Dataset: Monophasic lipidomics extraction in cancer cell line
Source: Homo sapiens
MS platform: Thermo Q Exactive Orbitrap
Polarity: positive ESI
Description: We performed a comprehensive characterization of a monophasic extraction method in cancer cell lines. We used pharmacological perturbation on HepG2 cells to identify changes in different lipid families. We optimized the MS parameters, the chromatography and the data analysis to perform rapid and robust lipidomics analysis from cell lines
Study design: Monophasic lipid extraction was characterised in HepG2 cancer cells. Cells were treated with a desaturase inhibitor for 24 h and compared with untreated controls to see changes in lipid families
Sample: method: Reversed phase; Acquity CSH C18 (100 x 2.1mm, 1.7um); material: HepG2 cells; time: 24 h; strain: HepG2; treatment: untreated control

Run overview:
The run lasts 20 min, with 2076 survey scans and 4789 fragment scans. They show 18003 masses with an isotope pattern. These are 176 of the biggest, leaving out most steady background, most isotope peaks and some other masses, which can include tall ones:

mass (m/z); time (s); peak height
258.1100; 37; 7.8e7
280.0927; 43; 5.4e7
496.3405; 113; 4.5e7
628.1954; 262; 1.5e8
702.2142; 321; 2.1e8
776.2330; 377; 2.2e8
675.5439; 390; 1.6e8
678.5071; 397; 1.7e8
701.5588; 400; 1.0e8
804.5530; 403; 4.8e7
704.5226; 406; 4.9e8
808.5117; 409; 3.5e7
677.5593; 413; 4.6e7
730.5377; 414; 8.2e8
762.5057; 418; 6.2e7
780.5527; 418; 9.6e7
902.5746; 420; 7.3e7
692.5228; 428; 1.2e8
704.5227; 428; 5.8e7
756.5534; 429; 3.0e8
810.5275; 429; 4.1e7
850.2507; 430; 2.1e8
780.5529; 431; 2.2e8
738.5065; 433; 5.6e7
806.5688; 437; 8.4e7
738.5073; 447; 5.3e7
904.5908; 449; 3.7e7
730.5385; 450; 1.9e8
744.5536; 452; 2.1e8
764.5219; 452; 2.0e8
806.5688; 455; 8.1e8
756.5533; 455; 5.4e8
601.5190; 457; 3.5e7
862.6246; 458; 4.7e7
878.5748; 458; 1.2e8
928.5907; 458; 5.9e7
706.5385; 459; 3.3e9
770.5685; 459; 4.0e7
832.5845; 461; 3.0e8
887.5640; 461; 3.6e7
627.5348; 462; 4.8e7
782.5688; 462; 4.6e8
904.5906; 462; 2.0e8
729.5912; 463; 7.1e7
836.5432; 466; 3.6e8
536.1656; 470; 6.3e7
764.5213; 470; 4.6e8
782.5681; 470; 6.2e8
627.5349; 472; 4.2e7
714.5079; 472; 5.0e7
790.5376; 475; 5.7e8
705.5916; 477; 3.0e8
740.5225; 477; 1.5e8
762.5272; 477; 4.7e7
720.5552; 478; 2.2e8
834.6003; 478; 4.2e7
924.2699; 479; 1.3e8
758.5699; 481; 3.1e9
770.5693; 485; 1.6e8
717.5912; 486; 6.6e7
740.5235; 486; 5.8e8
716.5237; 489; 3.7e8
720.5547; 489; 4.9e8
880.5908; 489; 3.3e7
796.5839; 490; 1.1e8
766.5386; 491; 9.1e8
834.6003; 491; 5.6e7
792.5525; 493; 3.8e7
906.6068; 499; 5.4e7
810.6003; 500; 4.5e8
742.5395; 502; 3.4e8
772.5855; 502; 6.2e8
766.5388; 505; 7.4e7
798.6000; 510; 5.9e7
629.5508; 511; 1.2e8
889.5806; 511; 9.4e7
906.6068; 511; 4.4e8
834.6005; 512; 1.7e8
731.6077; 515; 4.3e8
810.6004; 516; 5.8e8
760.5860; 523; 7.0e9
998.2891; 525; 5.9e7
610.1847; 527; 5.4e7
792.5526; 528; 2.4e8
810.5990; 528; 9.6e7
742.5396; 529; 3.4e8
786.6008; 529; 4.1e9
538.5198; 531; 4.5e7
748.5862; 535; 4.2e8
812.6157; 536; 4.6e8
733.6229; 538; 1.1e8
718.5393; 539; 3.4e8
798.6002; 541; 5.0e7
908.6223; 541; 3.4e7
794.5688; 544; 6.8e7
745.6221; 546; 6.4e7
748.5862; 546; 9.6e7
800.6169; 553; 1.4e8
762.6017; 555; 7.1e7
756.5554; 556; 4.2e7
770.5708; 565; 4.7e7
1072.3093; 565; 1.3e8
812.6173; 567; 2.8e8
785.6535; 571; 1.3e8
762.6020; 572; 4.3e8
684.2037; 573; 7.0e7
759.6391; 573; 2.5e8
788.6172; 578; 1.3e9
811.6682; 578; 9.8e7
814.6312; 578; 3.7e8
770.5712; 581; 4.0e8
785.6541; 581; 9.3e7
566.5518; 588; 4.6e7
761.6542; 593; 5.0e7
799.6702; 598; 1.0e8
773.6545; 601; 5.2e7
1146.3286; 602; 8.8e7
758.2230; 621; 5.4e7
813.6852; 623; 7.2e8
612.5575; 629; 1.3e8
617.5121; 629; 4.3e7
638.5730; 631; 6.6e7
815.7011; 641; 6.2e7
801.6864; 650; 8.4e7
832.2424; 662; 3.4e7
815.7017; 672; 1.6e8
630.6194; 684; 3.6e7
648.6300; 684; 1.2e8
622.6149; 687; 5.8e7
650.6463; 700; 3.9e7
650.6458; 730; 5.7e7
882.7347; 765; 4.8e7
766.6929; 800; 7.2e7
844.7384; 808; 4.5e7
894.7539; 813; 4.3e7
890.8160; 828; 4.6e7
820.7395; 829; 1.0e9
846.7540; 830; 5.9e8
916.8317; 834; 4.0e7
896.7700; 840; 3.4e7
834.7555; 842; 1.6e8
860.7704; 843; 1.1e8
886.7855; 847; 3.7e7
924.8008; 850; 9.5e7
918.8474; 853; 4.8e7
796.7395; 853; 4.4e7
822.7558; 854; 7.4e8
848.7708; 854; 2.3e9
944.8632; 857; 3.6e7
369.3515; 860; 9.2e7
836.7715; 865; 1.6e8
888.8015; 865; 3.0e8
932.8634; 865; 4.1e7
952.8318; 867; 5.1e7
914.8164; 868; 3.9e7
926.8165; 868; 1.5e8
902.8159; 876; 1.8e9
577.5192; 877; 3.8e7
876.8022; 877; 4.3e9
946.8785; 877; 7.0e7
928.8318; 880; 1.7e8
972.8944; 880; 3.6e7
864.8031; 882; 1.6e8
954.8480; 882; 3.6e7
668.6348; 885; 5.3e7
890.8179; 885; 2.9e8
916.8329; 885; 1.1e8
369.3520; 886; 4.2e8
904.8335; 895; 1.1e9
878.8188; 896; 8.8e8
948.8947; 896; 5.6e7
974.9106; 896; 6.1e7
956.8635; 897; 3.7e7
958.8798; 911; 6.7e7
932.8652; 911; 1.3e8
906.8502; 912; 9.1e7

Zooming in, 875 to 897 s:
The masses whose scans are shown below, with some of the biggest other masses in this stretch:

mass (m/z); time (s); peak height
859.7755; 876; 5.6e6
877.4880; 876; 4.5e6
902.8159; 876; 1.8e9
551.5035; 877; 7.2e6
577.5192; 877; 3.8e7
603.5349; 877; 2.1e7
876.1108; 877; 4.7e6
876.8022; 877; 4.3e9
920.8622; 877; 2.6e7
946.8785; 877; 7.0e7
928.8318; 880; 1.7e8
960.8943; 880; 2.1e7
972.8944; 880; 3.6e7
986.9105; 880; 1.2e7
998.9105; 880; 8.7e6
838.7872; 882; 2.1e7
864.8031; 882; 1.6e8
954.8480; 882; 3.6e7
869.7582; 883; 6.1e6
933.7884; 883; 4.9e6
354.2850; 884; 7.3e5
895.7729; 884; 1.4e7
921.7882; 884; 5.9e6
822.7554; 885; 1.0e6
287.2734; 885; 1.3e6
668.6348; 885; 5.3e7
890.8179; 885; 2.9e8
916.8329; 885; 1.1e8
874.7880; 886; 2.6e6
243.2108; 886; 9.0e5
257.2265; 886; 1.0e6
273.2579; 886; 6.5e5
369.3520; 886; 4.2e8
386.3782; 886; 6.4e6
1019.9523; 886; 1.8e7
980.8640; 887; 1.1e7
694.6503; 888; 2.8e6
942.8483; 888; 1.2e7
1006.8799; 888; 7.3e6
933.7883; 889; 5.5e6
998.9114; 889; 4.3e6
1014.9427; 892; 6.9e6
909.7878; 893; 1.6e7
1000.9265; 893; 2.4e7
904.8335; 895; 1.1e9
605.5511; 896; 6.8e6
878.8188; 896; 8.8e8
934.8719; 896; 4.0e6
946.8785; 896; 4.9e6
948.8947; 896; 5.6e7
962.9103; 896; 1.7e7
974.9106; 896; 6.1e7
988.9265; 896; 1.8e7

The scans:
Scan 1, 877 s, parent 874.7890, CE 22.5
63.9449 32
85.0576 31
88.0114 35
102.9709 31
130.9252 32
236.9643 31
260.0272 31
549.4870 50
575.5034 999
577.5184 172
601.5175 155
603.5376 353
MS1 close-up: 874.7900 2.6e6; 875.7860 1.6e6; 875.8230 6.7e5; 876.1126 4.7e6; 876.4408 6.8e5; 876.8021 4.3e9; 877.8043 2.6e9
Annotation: triacylglycerol; TG 52:3; C55H100O6; [M+NH4]+.
Peak assignments:
  549.4870: C35H65O4+
  575.5034: C37H67O4+
  577.5184: C37H69O4+
  601.5175: C39H69O4+
  603.5376: C39H71O4+

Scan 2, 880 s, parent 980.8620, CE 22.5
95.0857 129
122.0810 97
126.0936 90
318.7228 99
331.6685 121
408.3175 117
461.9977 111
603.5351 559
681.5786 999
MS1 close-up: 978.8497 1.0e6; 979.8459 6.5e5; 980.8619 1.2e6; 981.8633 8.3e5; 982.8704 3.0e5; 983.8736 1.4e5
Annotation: C63H114NO6+; most likely C63H110O6 as [M+NH4]+. No structure assigned.
Peak assignments:
  95.0857: C7H11+
  603.5351: C39H71O4+
  681.5786: C45H77O4+

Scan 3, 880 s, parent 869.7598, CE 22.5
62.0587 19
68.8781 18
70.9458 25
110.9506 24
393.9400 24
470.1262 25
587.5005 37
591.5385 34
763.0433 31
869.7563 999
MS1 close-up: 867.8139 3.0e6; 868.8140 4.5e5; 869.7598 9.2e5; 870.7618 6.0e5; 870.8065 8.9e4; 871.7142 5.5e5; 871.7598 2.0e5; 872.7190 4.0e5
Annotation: Ion formula C54H102NaO6+; adduct and structure open. Another ion of the same compound would help confirm this.

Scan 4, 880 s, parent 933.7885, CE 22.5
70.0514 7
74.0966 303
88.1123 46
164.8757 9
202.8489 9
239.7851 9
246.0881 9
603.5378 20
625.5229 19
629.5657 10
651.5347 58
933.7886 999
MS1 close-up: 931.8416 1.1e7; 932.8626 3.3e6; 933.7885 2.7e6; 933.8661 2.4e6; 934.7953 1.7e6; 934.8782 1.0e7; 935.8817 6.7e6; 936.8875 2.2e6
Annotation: Ion formula C59H106NaO6+; adduct and structure open. This scan alone may not settle the call.

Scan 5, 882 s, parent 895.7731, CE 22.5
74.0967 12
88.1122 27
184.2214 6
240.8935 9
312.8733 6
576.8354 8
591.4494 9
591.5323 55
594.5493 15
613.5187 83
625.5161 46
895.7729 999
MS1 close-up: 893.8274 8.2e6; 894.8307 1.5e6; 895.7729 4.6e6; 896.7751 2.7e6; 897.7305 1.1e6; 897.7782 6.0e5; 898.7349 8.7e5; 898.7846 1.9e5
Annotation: C56H104NaO6+; most likely C56H104O6 as [M+Na]+. No structure assigned.
Peak assignments:
  625.5161: C39H70NaO4+
  895.7729: C56H104NaO6+ (precursor)

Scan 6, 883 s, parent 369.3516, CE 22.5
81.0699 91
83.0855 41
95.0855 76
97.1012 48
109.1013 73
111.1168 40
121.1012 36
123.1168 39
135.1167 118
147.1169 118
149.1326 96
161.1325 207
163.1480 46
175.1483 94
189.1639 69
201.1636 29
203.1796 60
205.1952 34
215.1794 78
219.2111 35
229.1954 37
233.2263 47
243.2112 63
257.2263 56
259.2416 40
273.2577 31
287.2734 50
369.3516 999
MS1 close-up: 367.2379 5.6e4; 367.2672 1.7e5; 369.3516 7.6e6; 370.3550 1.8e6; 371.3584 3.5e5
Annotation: Ion formula C27H45+; adduct and structure open. Class: Steroids and steroid derivatives.
Peak assignments:
  81.0699: C6H9+
  83.0855: C6H11+
  95.0855: C7H11+
  97.1012: C7H13+
  109.1013: C8H13+
  111.1168: C8H15+
  121.1012: C9H13+
  123.1168: C9H15+
  135.1167: C10H15+
  147.1169: C11H15+
  149.1326: C11H17+
  161.1325: C12H17+
  163.1480: C12H19+
  175.1483: C13H19+ loss of C14H26
  189.1639: C14H21+ loss of C13H24
  201.1636: C15H21+ loss of C12H24
  203.1796: C15H23+ loss of C12H22
  205.1952: C15H25+ loss of C12H20
  215.1794: C16H23+ loss of C11H22
  219.2111: C16H27+ loss of C11H18
  229.1954: C17H25+ loss of C10H20
  233.2263: C17H29+ loss of C10H16
  243.2112: C18H27+ loss of C9H18
  257.2263: C19H29+ loss of C8H16
  259.2416: C19H31+ loss of C8H14
  273.2577: C20H33+ loss of C7H12
  287.2734: C21H35+ loss of C6H10
  369.3516: C27H45+ (precursor)

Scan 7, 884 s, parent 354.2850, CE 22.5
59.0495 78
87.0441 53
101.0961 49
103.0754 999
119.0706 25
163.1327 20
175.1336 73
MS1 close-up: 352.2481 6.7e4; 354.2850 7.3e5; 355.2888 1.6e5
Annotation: C17H40NO6+; most likely C17H36O6 as [M+NH4]+. No structure assigned.
Candidates for C17H36O6 [M+NH4]+, with the chance of each:
  CCCCOCCOCCOCOCCOCCOCCCC (0.24)
  something else (0.76)
Peak assignments:
  59.0495: C3H7O+
  87.0441: C4H7O2+
  101.0961: C6H13O+
  103.0754: C5H11O2+
  175.1336: C9H19O3+

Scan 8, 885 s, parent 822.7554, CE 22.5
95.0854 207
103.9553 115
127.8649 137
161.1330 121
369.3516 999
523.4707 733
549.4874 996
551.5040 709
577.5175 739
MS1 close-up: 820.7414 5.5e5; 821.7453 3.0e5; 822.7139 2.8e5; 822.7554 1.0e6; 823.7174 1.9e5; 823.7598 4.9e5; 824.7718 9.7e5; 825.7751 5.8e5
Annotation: Level 3: TG 48:1 | C51H96O6 | [M+NH4]+.
Peak assignments:
  95.0854: C7H11+
  161.1330: C12H17+
  369.3516: C27H45+
  523.4707: C33H63O4+
  549.4874: C35H65O4+
  551.5040: C35H67O4+
  577.5175: C37H69O4+

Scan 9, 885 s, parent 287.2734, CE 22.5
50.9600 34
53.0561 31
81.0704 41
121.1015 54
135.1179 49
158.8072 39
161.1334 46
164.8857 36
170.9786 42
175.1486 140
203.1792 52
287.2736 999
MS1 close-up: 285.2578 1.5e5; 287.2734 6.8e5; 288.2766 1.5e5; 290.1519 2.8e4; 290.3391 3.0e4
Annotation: Appears at about the same time as scan 6, which has this ion among its fragments, so it may be a piece formed before the scan. Without that clue: Ion formula probably C21H35+.
Candidates for C21H34 [M+H]+, with the chance of each:
  C=C1CCC2(C)C(C3C(C)CCC13)C2(C)CCC=C(C)C (0.22)
  C=C(CC)C1CC=C(CCC=C(C)CCC=C(C)C)CC1 (0.05)
  henicosa-3,6,9,12,15-pentaene, CCC=CCC=CCC=CCC=CCC=CCCCCC (0.04)
  something else (0.69)
Peak assignments:
  81.0704: C6H9+
  121.1015: C9H13+ loss of C12H22
  135.1179: C10H15+ loss of C11H20
  161.1334: C12H17+ loss of C9H18
  175.1486: C13H19+ loss of C8H16
  203.1792: C15H23+ loss of C6H12
  287.2736: C21H35+ (precursor)

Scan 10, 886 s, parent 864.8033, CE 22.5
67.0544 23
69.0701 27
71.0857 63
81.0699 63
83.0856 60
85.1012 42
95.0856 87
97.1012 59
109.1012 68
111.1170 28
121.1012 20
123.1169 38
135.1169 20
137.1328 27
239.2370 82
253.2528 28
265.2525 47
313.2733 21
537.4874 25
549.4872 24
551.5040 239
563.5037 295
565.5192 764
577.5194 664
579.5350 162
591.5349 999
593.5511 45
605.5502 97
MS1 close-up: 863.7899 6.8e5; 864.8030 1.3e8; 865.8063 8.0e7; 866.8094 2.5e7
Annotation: triacylglycerol; TG 51:1; C54H102O6; [M+NH4]+. Sum composition; the individual chains are not resolved.
Peak assignments:
  71.0857: C5H11+
  81.0699: C6H9+
  83.0856: C6H11+
  85.1012: C6H13+
  95.0856: C7H11+
  97.1012: C7H13+
  109.1012: C8H13+
  239.2370: C16H31O+
  265.2525: C18H33O+
  551.5040: C35H67O4+
  563.5037: C36H67O4+
  565.5192: C36H69O4+
  577.5194: C37H69O4+
  579.5350: C37H71O4+
  591.5349: C38H71O4+
  593.5511: C38H73O4+
  605.5502: C39H73O4+

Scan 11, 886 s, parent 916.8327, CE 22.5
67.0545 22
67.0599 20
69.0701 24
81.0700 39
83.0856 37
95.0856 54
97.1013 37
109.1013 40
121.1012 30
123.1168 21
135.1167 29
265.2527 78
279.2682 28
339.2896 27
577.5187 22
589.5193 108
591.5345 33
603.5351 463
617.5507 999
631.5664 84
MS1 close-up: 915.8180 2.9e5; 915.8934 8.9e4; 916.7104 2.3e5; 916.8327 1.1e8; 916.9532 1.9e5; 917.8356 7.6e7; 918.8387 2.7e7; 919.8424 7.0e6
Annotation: Lipid: TG 55:3 (C58H106O6, [M+NH4]+).
Peak assignments:
  95.0856: C7H11+
  265.2527: C18H33O+
  589.5193: C38H69O4+
  603.5351: C39H71O4+
  617.5507: C40H73O4+
  631.5664: C41H75O4+

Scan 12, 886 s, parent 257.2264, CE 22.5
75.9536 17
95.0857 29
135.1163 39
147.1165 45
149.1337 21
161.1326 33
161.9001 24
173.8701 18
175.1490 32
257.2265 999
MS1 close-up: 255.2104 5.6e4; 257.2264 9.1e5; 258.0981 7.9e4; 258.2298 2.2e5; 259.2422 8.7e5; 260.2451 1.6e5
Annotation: Comes out with scan 6, whose fragments include this mass, so it may be a piece broken off in the ion source. From this scan alone: Ion formula C19H29+; adduct and structure open.
Candidates, with the chance of each:
  CC12CCCC=C1CCC1C2CCC2(C)C(O)CCC12 as [M+H-H2O]+ (0.06)
  Androstane-3,17-diol, CC12CCC3C(CCC4CC(O)CCC43C)C1CCC2O as [M+H-2H2O]+ (0.05)
  Androstenol, CC12C=CCC1C1CCC3CC(O)CCC3(C)C1CC2 as [M+H-H2O]+ (0.04)
  something else (0.85)
Peak assignments:
  95.0857: C7H11+ loss of C12H18
  135.1163: C10H15+ loss of C9H14
  147.1165: C11H15+ loss of C8H14
  161.1326: C12H17+ loss of C7H12
  175.1490: C13H19+ loss of C6H10
  257.2265: C19H29+ (precursor)

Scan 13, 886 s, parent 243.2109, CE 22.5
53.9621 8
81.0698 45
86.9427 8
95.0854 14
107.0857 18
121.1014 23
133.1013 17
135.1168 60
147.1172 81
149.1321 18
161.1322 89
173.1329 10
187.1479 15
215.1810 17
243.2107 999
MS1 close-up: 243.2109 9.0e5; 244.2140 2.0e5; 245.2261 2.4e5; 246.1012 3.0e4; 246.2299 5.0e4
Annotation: Comes out with scan 6, which has this ion among its fragments, so it may be a piece broken off in the ion source. Without that clue: Ion formula C18H27+; adduct and structure open.
Peak assignments:
  81.0698: C6H9+ loss of C12H18
  95.0854: C7H11+ loss of C11H16
  107.0857: C8H11+ loss of C10H16
  121.1014: C9H13+ loss of C9H14
  133.1013: C10H13+ loss of C8H14
  135.1168: C10H15+ loss of C8H12
  147.1172: C11H15+ loss of C7H12
  149.1321: C11H17+ loss of C7H10
  161.1322: C12H17+ loss of C6H10
  173.1329: C13H17+ loss of C5H10
  187.1479: C14H19+ loss of C4H8
  243.2107: C18H27+ (precursor)

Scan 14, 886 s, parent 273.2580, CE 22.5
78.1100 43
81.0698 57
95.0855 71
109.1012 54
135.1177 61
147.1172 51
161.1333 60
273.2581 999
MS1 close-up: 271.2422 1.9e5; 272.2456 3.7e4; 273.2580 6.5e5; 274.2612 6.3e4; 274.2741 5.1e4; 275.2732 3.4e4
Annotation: Comes out with scan 6, which has this ion among its fragments, so it may be a piece formed before the scan. From this scan alone: Ion formula C20H33+; adduct and structure open.
Peak assignments:
  81.0698: C6H9+ loss of C14H24
  95.0855: C7H11+ loss of C13H22
  109.1012: C8H13+ loss of C12H20
  135.1177: C10H15+ loss of C10H18
  147.1172: C11H15+ loss of C9H18
  161.1333: C12H17+ loss of C8H16
  273.2581: C20H33+ (precursor)

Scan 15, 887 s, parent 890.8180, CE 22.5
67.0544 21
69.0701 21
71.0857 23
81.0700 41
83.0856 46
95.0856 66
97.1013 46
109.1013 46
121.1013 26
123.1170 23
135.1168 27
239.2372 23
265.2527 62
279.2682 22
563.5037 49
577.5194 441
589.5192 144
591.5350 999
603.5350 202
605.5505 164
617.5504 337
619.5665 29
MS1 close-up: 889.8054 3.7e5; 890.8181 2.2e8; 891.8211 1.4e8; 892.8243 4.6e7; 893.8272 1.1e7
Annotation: Appears at about the same time as scan 5, and together they fit one molecule, C56H104O6, as [M+Na]+ there and [M+NH4]+ here. Level 3: TG 53:2 | C56H104O6 | [M+NH4]+.
Peak assignments:
  81.0700: C6H9+
  83.0856: C6H11+
  95.0856: C7H11+
  97.1013: C7H13+
  109.1013: C8H13+
  265.2527: C18H33O+
  563.5037: C36H67O4+
  577.5194: C37H69O4+
  589.5192: C38H69O4+
  591.5350: C38H71O4+
  603.5350: C39H71O4+
  605.5505: C39H73O4+
  617.5504: C40H73O4+

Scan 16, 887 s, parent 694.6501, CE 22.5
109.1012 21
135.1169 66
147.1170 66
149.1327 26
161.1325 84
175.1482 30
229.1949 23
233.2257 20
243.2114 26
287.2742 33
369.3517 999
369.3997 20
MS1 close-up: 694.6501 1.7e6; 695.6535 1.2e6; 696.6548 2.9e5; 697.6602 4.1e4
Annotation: Level 3: CE 20:2 | C47H80O2 | [M+NH4]+.
Peak assignments:
  135.1169: C10H15+
  147.1170: C11H15+
  161.1325: C12H17+
  369.3517: C27H45+

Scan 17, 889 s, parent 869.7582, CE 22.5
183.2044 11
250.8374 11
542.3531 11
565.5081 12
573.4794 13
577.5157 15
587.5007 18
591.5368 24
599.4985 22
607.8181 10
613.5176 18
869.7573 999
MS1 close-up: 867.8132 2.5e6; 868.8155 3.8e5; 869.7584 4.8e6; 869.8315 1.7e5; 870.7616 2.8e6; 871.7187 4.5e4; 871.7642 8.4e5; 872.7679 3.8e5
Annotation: Appears at about the same time as scan 10, and the two masses fit one molecule, C54H102O6, as [M+NH4]+ there and [M+Na]+ here. The ion is then C54H102NaO6+.
Peak assignments:
  591.5368: C38H71O4+
  599.4985: C37H68NaO4+
  613.5176: C38H70NaO4+
  869.7573: C54H102NaO6+ (precursor)

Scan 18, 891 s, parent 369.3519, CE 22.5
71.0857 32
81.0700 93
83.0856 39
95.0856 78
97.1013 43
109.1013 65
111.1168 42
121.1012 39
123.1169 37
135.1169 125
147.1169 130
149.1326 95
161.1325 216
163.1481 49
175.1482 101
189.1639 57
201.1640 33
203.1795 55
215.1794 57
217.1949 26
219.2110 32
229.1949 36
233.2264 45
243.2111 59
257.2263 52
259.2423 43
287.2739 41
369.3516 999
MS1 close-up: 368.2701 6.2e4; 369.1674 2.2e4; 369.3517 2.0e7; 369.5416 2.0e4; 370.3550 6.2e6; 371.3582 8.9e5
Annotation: Ion formula C27H45+; adduct and structure open. Class: Steroids and steroid derivatives.
Peak assignments:
  71.0857: C5H11+
  81.0700: C6H9+
  83.0856: C6H11+
  95.0856: C7H11+
  97.1013: C7H13+
  109.1013: C8H13+
  111.1168: C8H15+
  121.1012: C9H13+
  123.1169: C9H15+
  135.1169: C10H15+
  147.1169: C11H15+
  149.1326: C11H17+
  161.1325: C12H17+
  163.1481: C12H19+
  175.1482: C13H19+ loss of C14H26
  189.1639: C14H21+ loss of C13H24
  201.1640: C15H21+ loss of C12H24
  203.1795: C15H23+ loss of C12H22
  215.1794: C16H23+ loss of C11H22
  217.1949: C16H25+ loss of C11H20
  219.2110: C16H27+ loss of C11H18
  229.1949: C17H25+ loss of C10H20
  233.2264: C17H29+ loss of C10H16
  243.2111: C18H27+ loss of C9H18
  257.2263: C19H29+ loss of C8H16
  259.2423: C19H31+ loss of C8H14
  287.2739: C21H35+ loss of C6H10
  369.3516: C27H45+ (precursor)

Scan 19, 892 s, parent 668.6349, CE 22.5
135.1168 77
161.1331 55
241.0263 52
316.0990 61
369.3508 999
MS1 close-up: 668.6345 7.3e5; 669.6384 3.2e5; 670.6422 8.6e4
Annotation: [M+NH4]+ of CE 18:1, C45H78O2 (rule-based lipid annotation).
Peak assignments:
  135.1168: C10H15+
  161.1331: C12H17+
  369.3508: C27H45+

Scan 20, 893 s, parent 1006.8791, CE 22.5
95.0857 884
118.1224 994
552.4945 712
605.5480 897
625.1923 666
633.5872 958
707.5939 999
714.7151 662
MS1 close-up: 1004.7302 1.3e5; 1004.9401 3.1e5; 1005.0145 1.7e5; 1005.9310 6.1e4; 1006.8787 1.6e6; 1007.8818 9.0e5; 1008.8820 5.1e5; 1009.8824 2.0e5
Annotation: Ion formula C65H116NO6+; adduct and structure open. Class: Glycerolipids.
Peak assignments:
  95.0857: C7H11+
  605.5480: C39H73O4+
  633.5872: C44H75NO+•
  707.5939: C47H79O4+
  714.7151: C48H92NO2+

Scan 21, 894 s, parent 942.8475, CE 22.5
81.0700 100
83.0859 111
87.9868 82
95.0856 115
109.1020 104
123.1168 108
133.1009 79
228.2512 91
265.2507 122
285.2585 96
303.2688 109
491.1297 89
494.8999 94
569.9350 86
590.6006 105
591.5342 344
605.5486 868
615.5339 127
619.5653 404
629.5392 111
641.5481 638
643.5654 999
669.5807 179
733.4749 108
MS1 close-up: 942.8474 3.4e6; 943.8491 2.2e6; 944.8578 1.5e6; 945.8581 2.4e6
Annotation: triacylglycerol; TG 57:4; C60H108O6; [M+NH4]+.
Peak assignments:
  81.0700: C6H9+
  83.0859: C6H11+
  95.0856: C7H11+
  109.1020: C8H13+
  123.1168: C9H15+
  133.1009: C10H13+
  285.2585: C21H33+
  303.2688: C21H35O+
  591.5342: C38H71O4+
  605.5486: C39H73O4+
  615.5339: C40H71O4+
  619.5653: C40H75O4+
  629.5392: C40H71NO4+•
  641.5481: C42H73O4+
  643.5654: C42H75O4+
  669.5807: C44H77O4+

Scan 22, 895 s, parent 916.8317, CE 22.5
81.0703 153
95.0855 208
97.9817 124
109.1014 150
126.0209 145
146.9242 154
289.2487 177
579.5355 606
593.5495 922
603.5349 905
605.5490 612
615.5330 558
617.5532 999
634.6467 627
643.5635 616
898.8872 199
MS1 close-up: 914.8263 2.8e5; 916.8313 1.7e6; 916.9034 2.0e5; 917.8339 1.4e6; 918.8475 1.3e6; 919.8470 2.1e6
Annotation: Ion formula C58H110NO6+; adduct and structure open. Class: Glycerolipids.
Peak assignments:
  81.0703: C6H9+
  95.0855: C7H11+
  109.1014: C8H13+
  579.5355: C37H71O4+
  593.5495: C38H73O4+
  603.5349: C39H71O4+
  605.5490: C39H73O4+
  615.5330: C40H71O4+
  617.5532: C40H73O4+
  634.6467: C42H84NO2+
  643.5635: C42H75O4+

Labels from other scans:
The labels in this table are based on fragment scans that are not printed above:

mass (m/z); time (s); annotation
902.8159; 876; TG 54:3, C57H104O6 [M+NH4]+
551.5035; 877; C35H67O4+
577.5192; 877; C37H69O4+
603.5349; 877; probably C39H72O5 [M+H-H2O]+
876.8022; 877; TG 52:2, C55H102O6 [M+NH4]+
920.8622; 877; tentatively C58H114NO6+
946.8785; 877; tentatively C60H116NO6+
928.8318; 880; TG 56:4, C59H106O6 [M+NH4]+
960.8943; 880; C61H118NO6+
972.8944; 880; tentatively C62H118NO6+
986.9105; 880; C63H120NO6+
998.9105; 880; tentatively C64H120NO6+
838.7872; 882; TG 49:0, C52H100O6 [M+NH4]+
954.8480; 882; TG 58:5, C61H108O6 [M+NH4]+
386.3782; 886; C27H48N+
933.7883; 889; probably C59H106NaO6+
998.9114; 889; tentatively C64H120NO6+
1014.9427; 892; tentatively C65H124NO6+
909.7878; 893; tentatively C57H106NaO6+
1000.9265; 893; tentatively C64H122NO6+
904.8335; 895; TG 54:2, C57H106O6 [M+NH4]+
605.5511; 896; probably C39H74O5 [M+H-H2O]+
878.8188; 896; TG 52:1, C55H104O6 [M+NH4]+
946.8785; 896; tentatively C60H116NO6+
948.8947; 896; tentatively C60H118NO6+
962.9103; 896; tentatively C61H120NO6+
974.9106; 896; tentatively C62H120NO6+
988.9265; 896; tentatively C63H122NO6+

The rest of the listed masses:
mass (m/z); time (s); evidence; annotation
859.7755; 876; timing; probably [M+H]+ of the molecule that gives 876.8022 (TG 52:2)
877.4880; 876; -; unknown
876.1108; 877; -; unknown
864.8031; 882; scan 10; TG 51:1, C54H102O6 [M+NH4]+
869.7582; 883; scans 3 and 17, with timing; probably [M+Na]+ of the molecule that gives 864.8031 (TG 51:1)
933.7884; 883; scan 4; probably C59H106NaO6+
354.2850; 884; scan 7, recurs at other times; probably C17H36O6 [M+NH4]+ (perhaps background, or a peak's tail)
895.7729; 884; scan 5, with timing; probably [M+Na]+ of the molecule that gives 890.8179 (TG 53:2)
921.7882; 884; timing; probably [M+Na]+ of the molecule that gives 916.8329 (TG 55:3)
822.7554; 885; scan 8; TG 48:1, C51H96O6 [M+NH4]+
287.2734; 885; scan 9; tentatively C21H35+
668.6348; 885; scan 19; CE 18:1, C45H78O2 [M+NH4]+
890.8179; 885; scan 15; TG 53:2, C56H104O6 [M+NH4]+
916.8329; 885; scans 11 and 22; TG 55:3, C58H106O6 [M+NH4]+
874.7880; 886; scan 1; TG 52:3, C55H100O6 [M+NH4]+
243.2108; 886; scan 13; C18H27+
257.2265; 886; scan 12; C19H29+
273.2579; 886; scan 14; C20H33+
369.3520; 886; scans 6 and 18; C27H45+
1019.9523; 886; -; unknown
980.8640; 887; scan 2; probably C63H110O6 [M+NH4]+
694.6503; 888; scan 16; CE 20:2, C47H80O2 [M+NH4]+
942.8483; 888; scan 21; TG 57:4, C60H108O6 [M+NH4]+
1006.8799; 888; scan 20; C65H116NO6+
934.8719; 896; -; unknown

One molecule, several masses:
- At 877 s, 2 masses probably come from one molecule, TG 52:2 (C55H102O6): 876.8022 [M+NH4]+ and 859.7755 [M+H]+.
- At 882 s, 2 masses probably come from one molecule, TG 51:1 (C54H102O6): 864.8031 [M+NH4]+ and 869.7582 [M+Na]+.
- At 885 s, 2 masses probably come from one molecule, TG 53:2 (C56H104O6): 890.8179 [M+NH4]+ and 895.7729 [M+Na]+.
- At 885 s, 2 masses probably come from one molecule, TG 55:3 (C58H106O6): 916.8329 [M+NH4]+ and 921.7882 [M+Na]+.